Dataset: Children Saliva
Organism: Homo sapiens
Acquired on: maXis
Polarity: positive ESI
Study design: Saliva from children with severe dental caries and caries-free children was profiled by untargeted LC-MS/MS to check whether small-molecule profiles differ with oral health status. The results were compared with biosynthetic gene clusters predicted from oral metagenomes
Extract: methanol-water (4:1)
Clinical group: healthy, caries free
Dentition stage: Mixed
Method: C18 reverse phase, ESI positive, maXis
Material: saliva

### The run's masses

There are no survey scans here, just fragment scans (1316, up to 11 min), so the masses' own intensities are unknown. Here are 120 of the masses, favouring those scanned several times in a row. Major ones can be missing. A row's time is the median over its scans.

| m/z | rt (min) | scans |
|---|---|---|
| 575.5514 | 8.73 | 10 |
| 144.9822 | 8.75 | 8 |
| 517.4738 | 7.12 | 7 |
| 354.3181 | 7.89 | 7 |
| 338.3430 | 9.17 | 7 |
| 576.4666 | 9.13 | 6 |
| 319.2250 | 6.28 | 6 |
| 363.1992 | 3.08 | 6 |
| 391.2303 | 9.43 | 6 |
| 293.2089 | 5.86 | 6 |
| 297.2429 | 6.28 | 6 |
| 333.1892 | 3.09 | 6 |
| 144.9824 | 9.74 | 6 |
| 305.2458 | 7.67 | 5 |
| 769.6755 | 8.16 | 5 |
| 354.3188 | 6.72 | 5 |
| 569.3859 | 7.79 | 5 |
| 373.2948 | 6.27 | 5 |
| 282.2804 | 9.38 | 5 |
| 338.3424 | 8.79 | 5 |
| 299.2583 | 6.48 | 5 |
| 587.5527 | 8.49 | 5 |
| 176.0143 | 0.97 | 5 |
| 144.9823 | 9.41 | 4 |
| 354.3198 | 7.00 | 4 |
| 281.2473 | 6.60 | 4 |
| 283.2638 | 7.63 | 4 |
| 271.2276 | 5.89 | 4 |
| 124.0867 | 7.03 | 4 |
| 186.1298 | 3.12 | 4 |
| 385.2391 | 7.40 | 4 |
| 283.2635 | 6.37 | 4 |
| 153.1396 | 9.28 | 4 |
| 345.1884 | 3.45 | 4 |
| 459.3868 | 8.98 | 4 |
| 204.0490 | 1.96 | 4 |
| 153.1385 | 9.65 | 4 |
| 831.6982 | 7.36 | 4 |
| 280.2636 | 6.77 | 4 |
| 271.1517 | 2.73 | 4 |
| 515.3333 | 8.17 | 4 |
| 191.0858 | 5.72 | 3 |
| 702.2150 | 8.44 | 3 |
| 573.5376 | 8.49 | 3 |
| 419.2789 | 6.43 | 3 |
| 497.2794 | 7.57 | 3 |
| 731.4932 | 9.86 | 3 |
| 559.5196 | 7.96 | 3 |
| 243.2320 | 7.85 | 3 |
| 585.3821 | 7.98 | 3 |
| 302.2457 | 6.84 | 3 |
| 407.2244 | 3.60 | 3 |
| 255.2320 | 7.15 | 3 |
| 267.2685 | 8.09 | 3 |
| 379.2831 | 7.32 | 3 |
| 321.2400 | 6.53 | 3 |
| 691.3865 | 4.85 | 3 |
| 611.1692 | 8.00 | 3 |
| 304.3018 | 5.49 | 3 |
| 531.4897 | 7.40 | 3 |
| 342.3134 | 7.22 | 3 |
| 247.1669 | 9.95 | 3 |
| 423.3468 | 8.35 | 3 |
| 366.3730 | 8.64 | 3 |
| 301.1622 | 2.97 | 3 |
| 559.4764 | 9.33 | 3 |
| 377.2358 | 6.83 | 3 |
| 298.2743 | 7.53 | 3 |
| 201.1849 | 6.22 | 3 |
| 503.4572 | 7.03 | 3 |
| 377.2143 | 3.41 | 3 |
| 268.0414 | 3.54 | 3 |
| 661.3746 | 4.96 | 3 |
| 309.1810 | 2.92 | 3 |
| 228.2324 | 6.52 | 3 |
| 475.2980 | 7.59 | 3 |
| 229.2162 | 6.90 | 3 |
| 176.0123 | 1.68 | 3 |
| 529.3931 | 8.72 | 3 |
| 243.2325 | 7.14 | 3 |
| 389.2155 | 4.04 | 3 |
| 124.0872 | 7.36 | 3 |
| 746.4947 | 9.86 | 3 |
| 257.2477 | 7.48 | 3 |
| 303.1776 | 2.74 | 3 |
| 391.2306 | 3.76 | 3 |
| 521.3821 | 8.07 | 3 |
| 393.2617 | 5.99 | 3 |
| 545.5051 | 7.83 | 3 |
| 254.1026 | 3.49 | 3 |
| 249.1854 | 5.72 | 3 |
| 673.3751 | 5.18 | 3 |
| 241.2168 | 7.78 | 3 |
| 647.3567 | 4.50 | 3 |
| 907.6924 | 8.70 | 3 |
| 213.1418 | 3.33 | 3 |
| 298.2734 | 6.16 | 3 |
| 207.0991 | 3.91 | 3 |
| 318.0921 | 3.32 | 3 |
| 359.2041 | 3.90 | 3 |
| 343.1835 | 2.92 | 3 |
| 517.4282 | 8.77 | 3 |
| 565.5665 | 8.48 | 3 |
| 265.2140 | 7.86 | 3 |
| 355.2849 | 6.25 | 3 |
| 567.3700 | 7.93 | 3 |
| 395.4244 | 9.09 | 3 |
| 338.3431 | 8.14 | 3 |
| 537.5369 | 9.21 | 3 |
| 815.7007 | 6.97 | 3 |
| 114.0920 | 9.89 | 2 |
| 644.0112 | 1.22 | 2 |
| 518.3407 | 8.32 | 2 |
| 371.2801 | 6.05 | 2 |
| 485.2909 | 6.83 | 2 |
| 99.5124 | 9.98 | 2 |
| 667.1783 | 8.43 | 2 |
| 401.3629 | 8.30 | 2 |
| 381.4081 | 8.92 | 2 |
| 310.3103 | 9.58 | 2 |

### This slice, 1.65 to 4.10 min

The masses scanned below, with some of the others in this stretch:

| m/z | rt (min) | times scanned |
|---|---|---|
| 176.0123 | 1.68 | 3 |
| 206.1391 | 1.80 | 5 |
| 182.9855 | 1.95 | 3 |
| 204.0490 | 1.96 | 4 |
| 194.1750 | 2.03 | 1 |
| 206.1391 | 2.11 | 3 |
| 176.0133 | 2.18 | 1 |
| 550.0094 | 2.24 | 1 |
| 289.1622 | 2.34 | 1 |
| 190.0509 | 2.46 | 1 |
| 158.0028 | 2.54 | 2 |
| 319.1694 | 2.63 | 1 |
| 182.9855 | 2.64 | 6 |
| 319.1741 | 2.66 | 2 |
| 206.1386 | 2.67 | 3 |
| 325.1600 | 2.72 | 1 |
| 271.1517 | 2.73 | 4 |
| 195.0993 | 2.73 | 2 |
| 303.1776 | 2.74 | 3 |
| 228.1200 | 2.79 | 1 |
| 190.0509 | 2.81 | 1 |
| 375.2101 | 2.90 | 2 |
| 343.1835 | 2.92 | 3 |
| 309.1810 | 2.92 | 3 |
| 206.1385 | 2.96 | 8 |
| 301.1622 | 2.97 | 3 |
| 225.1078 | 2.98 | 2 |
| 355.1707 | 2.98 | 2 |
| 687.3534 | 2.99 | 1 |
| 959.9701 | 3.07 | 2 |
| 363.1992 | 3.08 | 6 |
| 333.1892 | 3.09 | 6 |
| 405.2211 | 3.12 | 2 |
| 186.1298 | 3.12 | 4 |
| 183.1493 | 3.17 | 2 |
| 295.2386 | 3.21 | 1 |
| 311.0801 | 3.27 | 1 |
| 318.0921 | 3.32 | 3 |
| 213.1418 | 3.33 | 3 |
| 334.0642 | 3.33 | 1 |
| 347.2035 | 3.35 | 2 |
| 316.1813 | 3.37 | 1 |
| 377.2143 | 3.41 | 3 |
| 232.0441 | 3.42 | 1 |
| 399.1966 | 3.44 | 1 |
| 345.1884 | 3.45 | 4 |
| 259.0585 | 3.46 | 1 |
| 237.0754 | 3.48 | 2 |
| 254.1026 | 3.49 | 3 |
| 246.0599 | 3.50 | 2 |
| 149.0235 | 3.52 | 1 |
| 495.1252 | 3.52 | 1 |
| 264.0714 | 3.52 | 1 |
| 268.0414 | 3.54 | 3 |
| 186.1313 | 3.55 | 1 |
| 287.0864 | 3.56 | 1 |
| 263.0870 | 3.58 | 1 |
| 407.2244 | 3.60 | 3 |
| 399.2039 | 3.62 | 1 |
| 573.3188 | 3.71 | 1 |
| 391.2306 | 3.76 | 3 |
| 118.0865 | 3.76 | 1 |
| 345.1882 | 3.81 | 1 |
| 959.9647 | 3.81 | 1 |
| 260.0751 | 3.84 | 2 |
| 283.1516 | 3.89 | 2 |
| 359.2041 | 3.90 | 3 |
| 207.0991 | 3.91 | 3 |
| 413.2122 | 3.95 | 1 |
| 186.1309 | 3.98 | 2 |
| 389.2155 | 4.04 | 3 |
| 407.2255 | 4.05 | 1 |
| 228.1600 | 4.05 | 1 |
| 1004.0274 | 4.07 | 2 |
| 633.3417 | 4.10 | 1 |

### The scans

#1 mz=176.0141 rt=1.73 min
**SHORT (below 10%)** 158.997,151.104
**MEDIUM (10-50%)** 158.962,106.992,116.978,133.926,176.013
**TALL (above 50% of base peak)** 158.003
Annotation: Probably not a sample metabolite as such: iron adduct ion, FeC5H12O3+. This scan alone may not settle the call.

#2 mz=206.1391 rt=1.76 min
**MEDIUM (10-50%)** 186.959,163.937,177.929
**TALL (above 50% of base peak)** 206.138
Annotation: Composition C9H20NO4+; not identified further. This scan alone may not settle the call.

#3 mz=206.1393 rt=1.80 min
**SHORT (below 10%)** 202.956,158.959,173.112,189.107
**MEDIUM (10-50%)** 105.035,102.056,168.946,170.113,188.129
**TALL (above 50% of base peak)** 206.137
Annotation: Composition C9H20NO4+; not identified further.

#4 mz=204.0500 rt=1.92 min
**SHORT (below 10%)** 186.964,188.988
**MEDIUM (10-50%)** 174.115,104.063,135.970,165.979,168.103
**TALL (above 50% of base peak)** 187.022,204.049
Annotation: Composition C8H11FNO2S+; not identified further. Likely class: Benzene and substituted derivatives. This scan alone may not settle the call.
Peak assignments: 204.049: C8H11FNO2S+ precursor; 187.022: C8H8FO2S+

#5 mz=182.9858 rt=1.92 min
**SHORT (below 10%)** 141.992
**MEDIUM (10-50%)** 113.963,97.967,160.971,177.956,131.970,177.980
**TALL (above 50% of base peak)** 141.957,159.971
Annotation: Reads as inorganic or metal-containing ion.

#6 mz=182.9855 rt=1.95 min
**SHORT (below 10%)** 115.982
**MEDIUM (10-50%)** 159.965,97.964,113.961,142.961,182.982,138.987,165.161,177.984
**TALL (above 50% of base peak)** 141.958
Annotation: Reads as inorganic or metal-containing ion.

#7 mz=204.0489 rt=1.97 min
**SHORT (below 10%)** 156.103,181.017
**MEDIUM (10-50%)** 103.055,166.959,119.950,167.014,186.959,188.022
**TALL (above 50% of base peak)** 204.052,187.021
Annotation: Precursor loses NH3 to 187.021. Low-mass fragments fit 103.055 C8H7+. Ranked ion formulas (unconfirmed): C8H11FNO2S+ 0.71; C11H10NOS+ 0.26. Top candidate: [M+H]+ of C8H10FNO2S.

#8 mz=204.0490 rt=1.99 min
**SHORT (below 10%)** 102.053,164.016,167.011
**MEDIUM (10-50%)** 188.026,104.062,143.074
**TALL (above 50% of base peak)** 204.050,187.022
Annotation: 4-(2-Aminoethyl)benzenesulfonyl fluoride, NCCc1ccc(S(=O)(=O)F)cc1; C8H10FNO2S, [M+H]+. No standard was run. Likely class: Benzene and substituted derivatives.
Peak assignments: 204.050: C8H11FNO2S+ precursor; 187.022: C8H8FO2S+; 104.062: C8H8+•
Ranked candidates for C8H10FNO2S [M+H]+: 4-(2-Aminoethyl)benzenesulfonyl fluoride, NCCc1ccc(S(=O)(=O)F)cc1 0.91; none of these 0.09

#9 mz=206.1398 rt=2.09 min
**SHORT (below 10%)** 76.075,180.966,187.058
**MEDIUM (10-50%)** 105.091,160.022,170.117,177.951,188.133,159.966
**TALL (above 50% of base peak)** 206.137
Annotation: Tentatively Dexpanthenol, CC(C)(CO)C(O)C(=O)NCCCO (C9H19NO4, [M+H]+).

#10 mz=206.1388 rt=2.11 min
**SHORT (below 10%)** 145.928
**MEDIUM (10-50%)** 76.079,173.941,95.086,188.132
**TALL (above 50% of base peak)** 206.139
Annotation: Best ion formula, uncertain: C9H20NO4+.

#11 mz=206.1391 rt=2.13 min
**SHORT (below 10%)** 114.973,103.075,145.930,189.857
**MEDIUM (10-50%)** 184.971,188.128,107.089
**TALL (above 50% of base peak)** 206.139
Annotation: Best ion formula, uncertain: C9H20NO4+.

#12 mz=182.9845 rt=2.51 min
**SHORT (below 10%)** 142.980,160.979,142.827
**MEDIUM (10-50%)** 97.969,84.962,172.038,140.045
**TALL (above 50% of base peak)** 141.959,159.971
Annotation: Reads as inorganic or metal-containing ion.

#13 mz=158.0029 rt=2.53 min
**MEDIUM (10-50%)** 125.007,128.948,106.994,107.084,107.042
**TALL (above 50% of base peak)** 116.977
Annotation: Reads as inorganic or metal-containing ion. This scan alone may not settle the call.

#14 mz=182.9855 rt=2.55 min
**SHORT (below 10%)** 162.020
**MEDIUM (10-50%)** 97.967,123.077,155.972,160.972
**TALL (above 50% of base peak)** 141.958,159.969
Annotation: Reads as inorganic or metal-containing ion.

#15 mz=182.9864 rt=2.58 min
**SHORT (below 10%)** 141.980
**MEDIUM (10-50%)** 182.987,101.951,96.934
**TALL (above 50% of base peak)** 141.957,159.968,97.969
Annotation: Probably not a sample metabolite as such: iron adduct ion, FeC5H7N2O2+.

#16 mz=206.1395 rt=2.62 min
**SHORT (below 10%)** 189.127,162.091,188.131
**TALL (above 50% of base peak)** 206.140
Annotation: Composition C9H20NO4+; not identified further. This scan alone may not settle the call.

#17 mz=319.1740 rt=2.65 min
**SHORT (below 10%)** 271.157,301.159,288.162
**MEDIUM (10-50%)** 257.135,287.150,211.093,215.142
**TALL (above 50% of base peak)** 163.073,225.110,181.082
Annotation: Tentatively COCN(CO)c1nc(NCO)nc(N(COC)COC)n1 or a related isomer (C11H22N6O5, [M+H]+). This scan alone may not settle the call.
Peak assignments: 257.135: C9H17N6O3+; 225.110: C8H13N6O2+; 181.082: C5H13N2O5+; 163.073: C6H7N6+
Ranked candidates for C11H22N6O5 [M+H]+: COCN(CO)c1nc(NCO)nc(N(COC)COC)n1 0.24; COCNc1nc(N(CO)COC)nc(N(CO)COC)n1 0.19; none of these 0.57

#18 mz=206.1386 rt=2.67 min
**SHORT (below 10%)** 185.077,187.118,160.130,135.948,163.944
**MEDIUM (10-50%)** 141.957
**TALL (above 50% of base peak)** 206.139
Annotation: Composition C9H20NO4+; not identified further. This scan alone may not settle the call.

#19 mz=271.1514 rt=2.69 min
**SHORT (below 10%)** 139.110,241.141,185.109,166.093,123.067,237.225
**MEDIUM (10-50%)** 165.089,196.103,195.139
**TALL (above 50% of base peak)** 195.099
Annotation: Best ion formula, uncertain: C10H19N6O3+. Another ion of the same compound would help confirm this.
Peak assignments: 241.141: C9H17N6O2+; 195.099: C7H11N6O+; 123.067: C5H7N4+

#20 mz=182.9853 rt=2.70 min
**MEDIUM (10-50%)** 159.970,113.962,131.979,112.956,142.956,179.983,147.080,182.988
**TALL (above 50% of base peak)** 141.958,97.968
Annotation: Reads as inorganic or metal-containing ion. This scan alone may not settle the call.

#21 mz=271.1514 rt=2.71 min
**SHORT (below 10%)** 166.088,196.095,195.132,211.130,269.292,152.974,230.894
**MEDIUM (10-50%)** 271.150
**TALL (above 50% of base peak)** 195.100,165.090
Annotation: Best ion formula, uncertain: C10H19N6O3+. Another ion of the same compound would help confirm this.
Peak assignments: 271.150: C10H19N6O3+ precursor; 211.130: C8H15N6O+; 165.090: C8H11N3O+•

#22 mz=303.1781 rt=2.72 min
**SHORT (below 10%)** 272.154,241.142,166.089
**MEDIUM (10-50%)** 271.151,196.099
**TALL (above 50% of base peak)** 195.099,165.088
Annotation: Composition C11H23N6O4+; not identified further.
Peak assignments: 271.151: C10H19N6O3+; 241.142: C9H17N6O2+; 195.099: C9H13N3O2+•

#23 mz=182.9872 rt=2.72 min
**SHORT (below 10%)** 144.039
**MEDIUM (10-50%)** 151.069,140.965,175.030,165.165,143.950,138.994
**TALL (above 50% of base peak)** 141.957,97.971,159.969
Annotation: Probably not a sample metabolite as such: iron adduct ion, FeC5H7N2O2+.

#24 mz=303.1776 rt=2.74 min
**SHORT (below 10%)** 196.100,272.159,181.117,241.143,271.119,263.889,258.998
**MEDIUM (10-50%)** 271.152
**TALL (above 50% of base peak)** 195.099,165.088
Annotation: Composition C11H23N6O4+; not identified further.

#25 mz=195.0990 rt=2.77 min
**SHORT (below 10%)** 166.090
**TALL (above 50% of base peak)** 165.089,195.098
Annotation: Best ion formula, uncertain: C9H16NaO3+. This scan alone may not settle the call.
Peak assignments: 195.098: C9H16NaO3+ precursor; 165.089: C8H14NaO2+

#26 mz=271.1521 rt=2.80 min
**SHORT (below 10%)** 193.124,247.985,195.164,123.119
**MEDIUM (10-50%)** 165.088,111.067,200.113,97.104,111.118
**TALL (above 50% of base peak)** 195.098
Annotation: Best ion formula, uncertain: C10H19N6O3+. Another ion of the same compound would help confirm this.
Peak assignments: 195.098: C7H11N6O+; 165.088: C6H9N6+; 111.067: C4H7N4+

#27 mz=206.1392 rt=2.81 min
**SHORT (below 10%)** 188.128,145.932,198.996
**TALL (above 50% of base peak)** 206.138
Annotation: C9H20NO4+; most likely C9H19NO4 as [M+H]+. No structure assigned.

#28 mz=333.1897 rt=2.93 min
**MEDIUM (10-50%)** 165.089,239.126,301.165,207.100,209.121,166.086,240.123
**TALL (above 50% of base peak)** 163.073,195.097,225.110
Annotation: C12H25N6O5+; most likely C12H24N6O5 as [M+H]+. No structure assigned.
Peak assignments: 240.123: C10H16N4O3+•; 225.110: C10H15N3O3+•; 207.100: C10H13N3O2+•; 195.097: C6H15N2O5+; 166.086: C9H12NO2+; 165.089: C6H9N6+; 163.073: C6H7N6+
Ranked candidates for C12H24N6O5 [M+H]+: COCN(COC)c1nc(NCO)nc(N(COC)COC)n1 0.47; COCNc1nc(N(CO)COC)nc(N(COC)COC)n1 0.30; none of these 0.23

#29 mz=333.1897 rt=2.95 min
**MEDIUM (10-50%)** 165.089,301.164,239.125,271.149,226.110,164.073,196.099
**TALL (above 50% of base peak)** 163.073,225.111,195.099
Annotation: C12H25N6O5+; most likely C12H24N6O5 as [M+H]+. No structure assigned.
Peak assignments: 239.125: C9H15N6O2+; 225.111: C10H15N3O3+•; 195.099: C9H13N3O2+•; 165.089: C6H9N6+; 163.073: C6H7N6+
Ranked candidates for C12H24N6O5 [M+H]+: COCN(COC)c1nc(NCO)nc(N(COC)COC)n1 0.47; COCNc1nc(N(CO)COC)nc(N(COC)COC)n1 0.30; none of these 0.23

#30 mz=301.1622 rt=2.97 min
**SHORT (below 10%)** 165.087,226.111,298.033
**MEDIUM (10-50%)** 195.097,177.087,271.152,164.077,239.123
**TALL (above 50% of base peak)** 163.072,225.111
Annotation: Composition C11H21N6O4+; not identified further. May be an in-source fragment.
Peak assignments: 271.152: C10H19N6O3+; 225.111: C10H15N3O3+•; 177.087: C6H13N2O4+; 165.087: C5H13N2O4+

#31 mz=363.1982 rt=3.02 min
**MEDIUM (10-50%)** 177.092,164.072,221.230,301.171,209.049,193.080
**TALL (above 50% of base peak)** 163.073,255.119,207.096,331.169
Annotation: C13H27N6O6+; most likely C13H26N6O6 as [M+H]+. No structure assigned. Likely class: Organonitrogen compounds.
Peak assignments: 207.096: C7H15N2O5+; 163.073: C6H7N6+
Ranked candidates for C13H26N6O6 [M+H]+: COCN(CO)c1nc(N(CO)COC)nc(N(COC)COC)n1 0.46; COCN(COC)c1nc(N(CO)CO)nc(N(COC)COC)n1 0.08; COCN(CO)c1nc(N(COC)COC)nc(N(CO)C(C)O)n1 0.04; none of these 0.42

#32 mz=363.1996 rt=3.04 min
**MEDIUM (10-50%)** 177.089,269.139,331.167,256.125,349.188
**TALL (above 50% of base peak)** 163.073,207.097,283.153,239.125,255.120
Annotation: C13H27N6O6+; most likely C13H26N6O6 as [M+H]+. No structure assigned.
Peak assignments: 255.120: C11H17N3O4+•; 239.125: C8H19N2O6+; 207.097: C7H15N2O5+; 177.089: C7H9N6+; 163.073: C6H7N6+
Ranked candidates for C13H26N6O6 [M+H]+: COCN(CO)c1nc(N(CO)COC)nc(N(COC)COC)n1 0.46; COCN(COC)c1nc(N(CO)CO)nc(N(COC)COC)n1 0.08; COCN(CO)c1nc(N(COC)COC)nc(N(CO)C(C)O)n1 0.04; none of these 0.42

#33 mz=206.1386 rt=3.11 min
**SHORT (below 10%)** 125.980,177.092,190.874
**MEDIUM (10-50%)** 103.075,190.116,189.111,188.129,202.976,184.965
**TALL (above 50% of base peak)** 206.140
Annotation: Composition C9H20NO4+; not identified further.
Peak assignments: 206.140: C9H20NO4+ precursor; 189.111: C9H17O4+; 188.129: C9H18NO3+; 103.075: C5H11O2+
Ranked candidates for C9H19NO4 [M+H]+: Dexpanthenol, CC(C)(CO)C(O)C(=O)NCCCO 0.13; none of these 0.87

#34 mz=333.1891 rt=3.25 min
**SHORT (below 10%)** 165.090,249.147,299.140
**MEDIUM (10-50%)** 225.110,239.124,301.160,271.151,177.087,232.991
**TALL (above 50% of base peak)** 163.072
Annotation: C12H25N6O5+; most likely C12H24N6O5 as [M+H]+. No structure assigned.
Peak assignments: 301.160: C11H21N6O4+; 271.151: C10H19N6O3+; 249.147: C11H17N6O+; 239.124: C9H15N6O2+; 225.110: C10H15N3O3+•
Ranked candidates for C12H24N6O5 [M+H]+: COCN(COC)c1nc(NCO)nc(N(COC)COC)n1 0.47; COCNc1nc(N(CO)COC)nc(N(COC)COC)n1 0.30; none of these 0.23

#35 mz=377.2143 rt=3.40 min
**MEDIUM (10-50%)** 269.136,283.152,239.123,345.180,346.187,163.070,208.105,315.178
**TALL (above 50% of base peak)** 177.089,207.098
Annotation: Level 3: C14H28N6O6 | [M+H]+ | COCN(CO)c1nc(N(COC)COC)nc(N(COC)COC)n1 or isomer.
Peak assignments: 283.152: C11H19N6O3+; 269.136: C12H19N3O4+•; 239.123: C8H19N2O6+; 177.089: C7H9N6+

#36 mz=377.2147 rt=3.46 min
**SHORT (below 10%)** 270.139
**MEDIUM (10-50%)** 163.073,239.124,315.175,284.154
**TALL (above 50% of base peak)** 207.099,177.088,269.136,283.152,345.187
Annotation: Level 3: C14H28N6O6 | [M+H]+ | COCN(CO)c1nc(N(COC)COC)nc(N(COC)COC)n1 or isomer.
Peak assignments: 283.152: C11H19N6O3+; 269.136: C12H19N3O4+•; 239.124: C8H19N2O6+; 207.099: C8H11N6O+; 163.073: C6H7N6+

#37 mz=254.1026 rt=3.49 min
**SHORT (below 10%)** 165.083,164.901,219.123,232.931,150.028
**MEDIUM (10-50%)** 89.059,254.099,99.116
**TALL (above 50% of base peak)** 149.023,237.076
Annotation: Composition C12H16NO5+; not identified further.
Peak assignments: 254.099: C12H16NO5+ precursor; 237.076: C12H13O5+; 149.023: C8H5O3+; 89.059: C4H9O2+

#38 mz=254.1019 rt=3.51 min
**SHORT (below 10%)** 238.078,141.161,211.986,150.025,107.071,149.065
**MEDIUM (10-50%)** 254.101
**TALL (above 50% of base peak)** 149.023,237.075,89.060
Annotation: Composition C12H16NO5+; not identified further.
Peak assignments: 254.101: C12H16NO5+ precursor; 237.075: C12H13O5+; 149.023: C8H5O3+; 89.060: C4H9O2+

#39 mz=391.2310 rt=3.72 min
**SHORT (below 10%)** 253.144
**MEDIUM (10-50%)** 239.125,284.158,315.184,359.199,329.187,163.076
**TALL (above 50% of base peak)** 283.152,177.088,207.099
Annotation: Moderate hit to Hexa(methoxymethyl)melamine, COCN(COC)c1nc(N(COC)COC)nc(N(COC)COC)n1; C15H30N6O6 as [M+H]+. The formula is firmer than the structure.
Peak assignments: 283.152: C13H21N3O4+•

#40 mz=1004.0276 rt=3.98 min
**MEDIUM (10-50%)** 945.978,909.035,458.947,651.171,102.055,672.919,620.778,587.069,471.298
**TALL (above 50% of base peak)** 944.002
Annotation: Precursor loses C2H4O2 to 944.002. Low-mass fragments fit 102.055 C4H8NO2+.

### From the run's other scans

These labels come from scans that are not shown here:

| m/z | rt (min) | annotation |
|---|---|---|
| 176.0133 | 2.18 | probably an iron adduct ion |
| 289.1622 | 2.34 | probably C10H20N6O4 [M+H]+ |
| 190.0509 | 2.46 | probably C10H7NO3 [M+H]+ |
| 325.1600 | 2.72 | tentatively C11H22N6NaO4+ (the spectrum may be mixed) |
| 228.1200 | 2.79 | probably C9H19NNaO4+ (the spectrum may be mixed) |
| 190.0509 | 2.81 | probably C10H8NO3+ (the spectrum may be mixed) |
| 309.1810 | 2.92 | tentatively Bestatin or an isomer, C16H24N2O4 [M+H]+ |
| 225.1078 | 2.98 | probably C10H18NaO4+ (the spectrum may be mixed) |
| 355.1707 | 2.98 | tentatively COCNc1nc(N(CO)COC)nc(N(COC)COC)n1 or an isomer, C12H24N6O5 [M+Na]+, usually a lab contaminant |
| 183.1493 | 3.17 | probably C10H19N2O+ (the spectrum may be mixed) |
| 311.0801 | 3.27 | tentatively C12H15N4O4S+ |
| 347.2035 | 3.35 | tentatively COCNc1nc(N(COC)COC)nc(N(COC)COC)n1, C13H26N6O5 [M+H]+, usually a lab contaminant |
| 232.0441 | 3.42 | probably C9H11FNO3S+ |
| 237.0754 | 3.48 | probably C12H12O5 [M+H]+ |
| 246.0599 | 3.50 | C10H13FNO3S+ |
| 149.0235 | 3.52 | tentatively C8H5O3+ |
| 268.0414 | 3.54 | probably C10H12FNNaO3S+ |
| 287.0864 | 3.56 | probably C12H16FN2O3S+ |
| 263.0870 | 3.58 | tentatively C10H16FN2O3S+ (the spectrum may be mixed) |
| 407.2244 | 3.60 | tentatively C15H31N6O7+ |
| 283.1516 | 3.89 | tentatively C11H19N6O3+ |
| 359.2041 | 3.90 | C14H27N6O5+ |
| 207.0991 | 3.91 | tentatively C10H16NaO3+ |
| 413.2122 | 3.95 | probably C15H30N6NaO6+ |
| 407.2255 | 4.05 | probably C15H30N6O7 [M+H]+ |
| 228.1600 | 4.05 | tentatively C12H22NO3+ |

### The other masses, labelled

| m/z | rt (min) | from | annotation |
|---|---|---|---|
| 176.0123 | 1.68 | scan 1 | probably an iron adduct ion |
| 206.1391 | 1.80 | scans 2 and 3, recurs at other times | probably C9H20NO4+ (perhaps background, or a peak's tail) |
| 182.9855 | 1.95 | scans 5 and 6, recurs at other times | probably an inorganic or metal-containing ion (perhaps background, or a peak's tail) |
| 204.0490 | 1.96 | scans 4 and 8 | 4-(2-Aminoethyl)benzenesulfonyl fluoride, C8H10FNO2S [M+H]+, usually a lab contaminant |
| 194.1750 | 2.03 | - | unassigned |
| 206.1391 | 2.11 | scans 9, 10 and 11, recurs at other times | tentatively Dexpanthenol, C9H19NO4 [M+H]+ (perhaps background, or a peak's tail) |
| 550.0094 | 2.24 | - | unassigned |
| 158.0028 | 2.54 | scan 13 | probably an inorganic or metal-containing ion |
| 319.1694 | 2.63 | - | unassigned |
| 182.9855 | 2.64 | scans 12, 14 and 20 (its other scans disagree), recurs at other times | probably an inorganic or metal-containing ion (perhaps background, or a peak's tail) |
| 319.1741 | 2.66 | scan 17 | tentatively COCN(CO)c1nc(NCO)nc(N(COC)COC)n1 or an isomer, C11H22N6O5 [M+H]+, usually a lab contaminant |
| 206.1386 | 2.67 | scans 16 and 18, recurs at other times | probably C9H20NO4+ (perhaps background, or a peak's tail) |
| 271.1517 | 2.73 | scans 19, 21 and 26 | tentatively C10H19N6O3+ |
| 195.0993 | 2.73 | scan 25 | tentatively C9H16NaO3+ |
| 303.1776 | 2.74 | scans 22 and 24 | C11H23N6O4+ |
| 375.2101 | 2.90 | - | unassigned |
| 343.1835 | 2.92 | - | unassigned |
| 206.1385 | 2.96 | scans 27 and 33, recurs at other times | probably C9H19NO4 [M+H]+ (perhaps background, or a peak's tail) |
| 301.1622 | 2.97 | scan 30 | C11H21N6O4+ |
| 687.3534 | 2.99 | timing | probably [2M+Na]+ of the molecule that gives 355.1707 (tentatively COCNc1nc(N(CO)COC)nc(N(COC)COC)n1 or an isomer), usually a lab contaminant |
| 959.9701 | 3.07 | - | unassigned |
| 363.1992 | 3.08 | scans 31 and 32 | probably C13H26N6O6 [M+H]+ |
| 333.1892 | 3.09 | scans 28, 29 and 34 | probably C12H24N6O5 [M+H]+ |
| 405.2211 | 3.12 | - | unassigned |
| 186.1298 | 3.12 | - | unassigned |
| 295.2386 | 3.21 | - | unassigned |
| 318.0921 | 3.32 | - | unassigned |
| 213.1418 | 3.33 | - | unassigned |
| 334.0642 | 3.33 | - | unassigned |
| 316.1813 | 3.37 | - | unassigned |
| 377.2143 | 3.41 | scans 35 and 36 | tentatively COCN(CO)c1nc(N(COC)COC)nc(N(COC)COC)n1 or an isomer, C14H28N6O6 [M+H]+, usually a lab contaminant |
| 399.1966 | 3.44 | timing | probably [M+Na]+ of the molecule that gives 377.2143 (tentatively COCN(CO)c1nc(N(COC)COC)nc(N(COC)COC)n1 or an isomer), usually a lab contaminant |
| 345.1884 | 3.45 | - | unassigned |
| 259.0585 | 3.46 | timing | probably [M+Na]+ of the molecule that gives 237.0754 (C12H12O5) |
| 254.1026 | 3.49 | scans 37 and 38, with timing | probably [M+NH4]+ of the molecule that gives 237.0754 (C12H12O5) |
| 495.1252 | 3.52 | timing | probably [2M+Na]+ of the molecule that gives 237.0754 (C12H12O5) |
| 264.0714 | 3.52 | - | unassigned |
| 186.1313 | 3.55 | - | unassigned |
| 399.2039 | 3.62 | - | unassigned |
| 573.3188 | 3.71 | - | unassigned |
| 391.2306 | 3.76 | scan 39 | tentatively Hexa(methoxymethyl)melamine or an isomer, C15H30N6O6 [M+H]+, usually a lab contaminant |
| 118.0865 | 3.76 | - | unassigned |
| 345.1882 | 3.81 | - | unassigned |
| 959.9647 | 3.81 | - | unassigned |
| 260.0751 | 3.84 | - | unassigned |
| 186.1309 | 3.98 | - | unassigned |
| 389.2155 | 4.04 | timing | probably [M+H-H2O]+ of the molecule that gives 407.2255 (C15H30N6O7) |
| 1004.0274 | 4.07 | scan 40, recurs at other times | unassigned (perhaps background, or a peak's tail) |
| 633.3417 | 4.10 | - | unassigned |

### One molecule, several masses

- At 2.98 min, 2 masses probably come from one molecule, tentatively COCNc1nc(N(CO)COC)nc(N(COC)COC)n1 or an isomer (C12H24N6O5), usually a lab contaminant: 355.1707 [M+Na]+ and 687.3534 [2M+Na]+.
- At 3.41 min, 2 masses probably come from one molecule, tentatively COCN(CO)c1nc(N(COC)COC)nc(N(COC)COC)n1 or an isomer (C14H28N6O6), usually a lab contaminant: 377.2143 [M+H]+ and 399.1966 [M+Na]+.
- At 3.48 min, 4 masses probably come from one molecule, C12H12O5: 237.0754 [M+H]+, 259.0585 [M+Na]+, 254.1026 [M+NH4]+ and 495.1252 [2M+Na]+.
- At 4.05 min, 2 masses probably come from one molecule, C15H30N6O7: 407.2255 [M+H]+ and 389.2155 [M+H-H2O]+.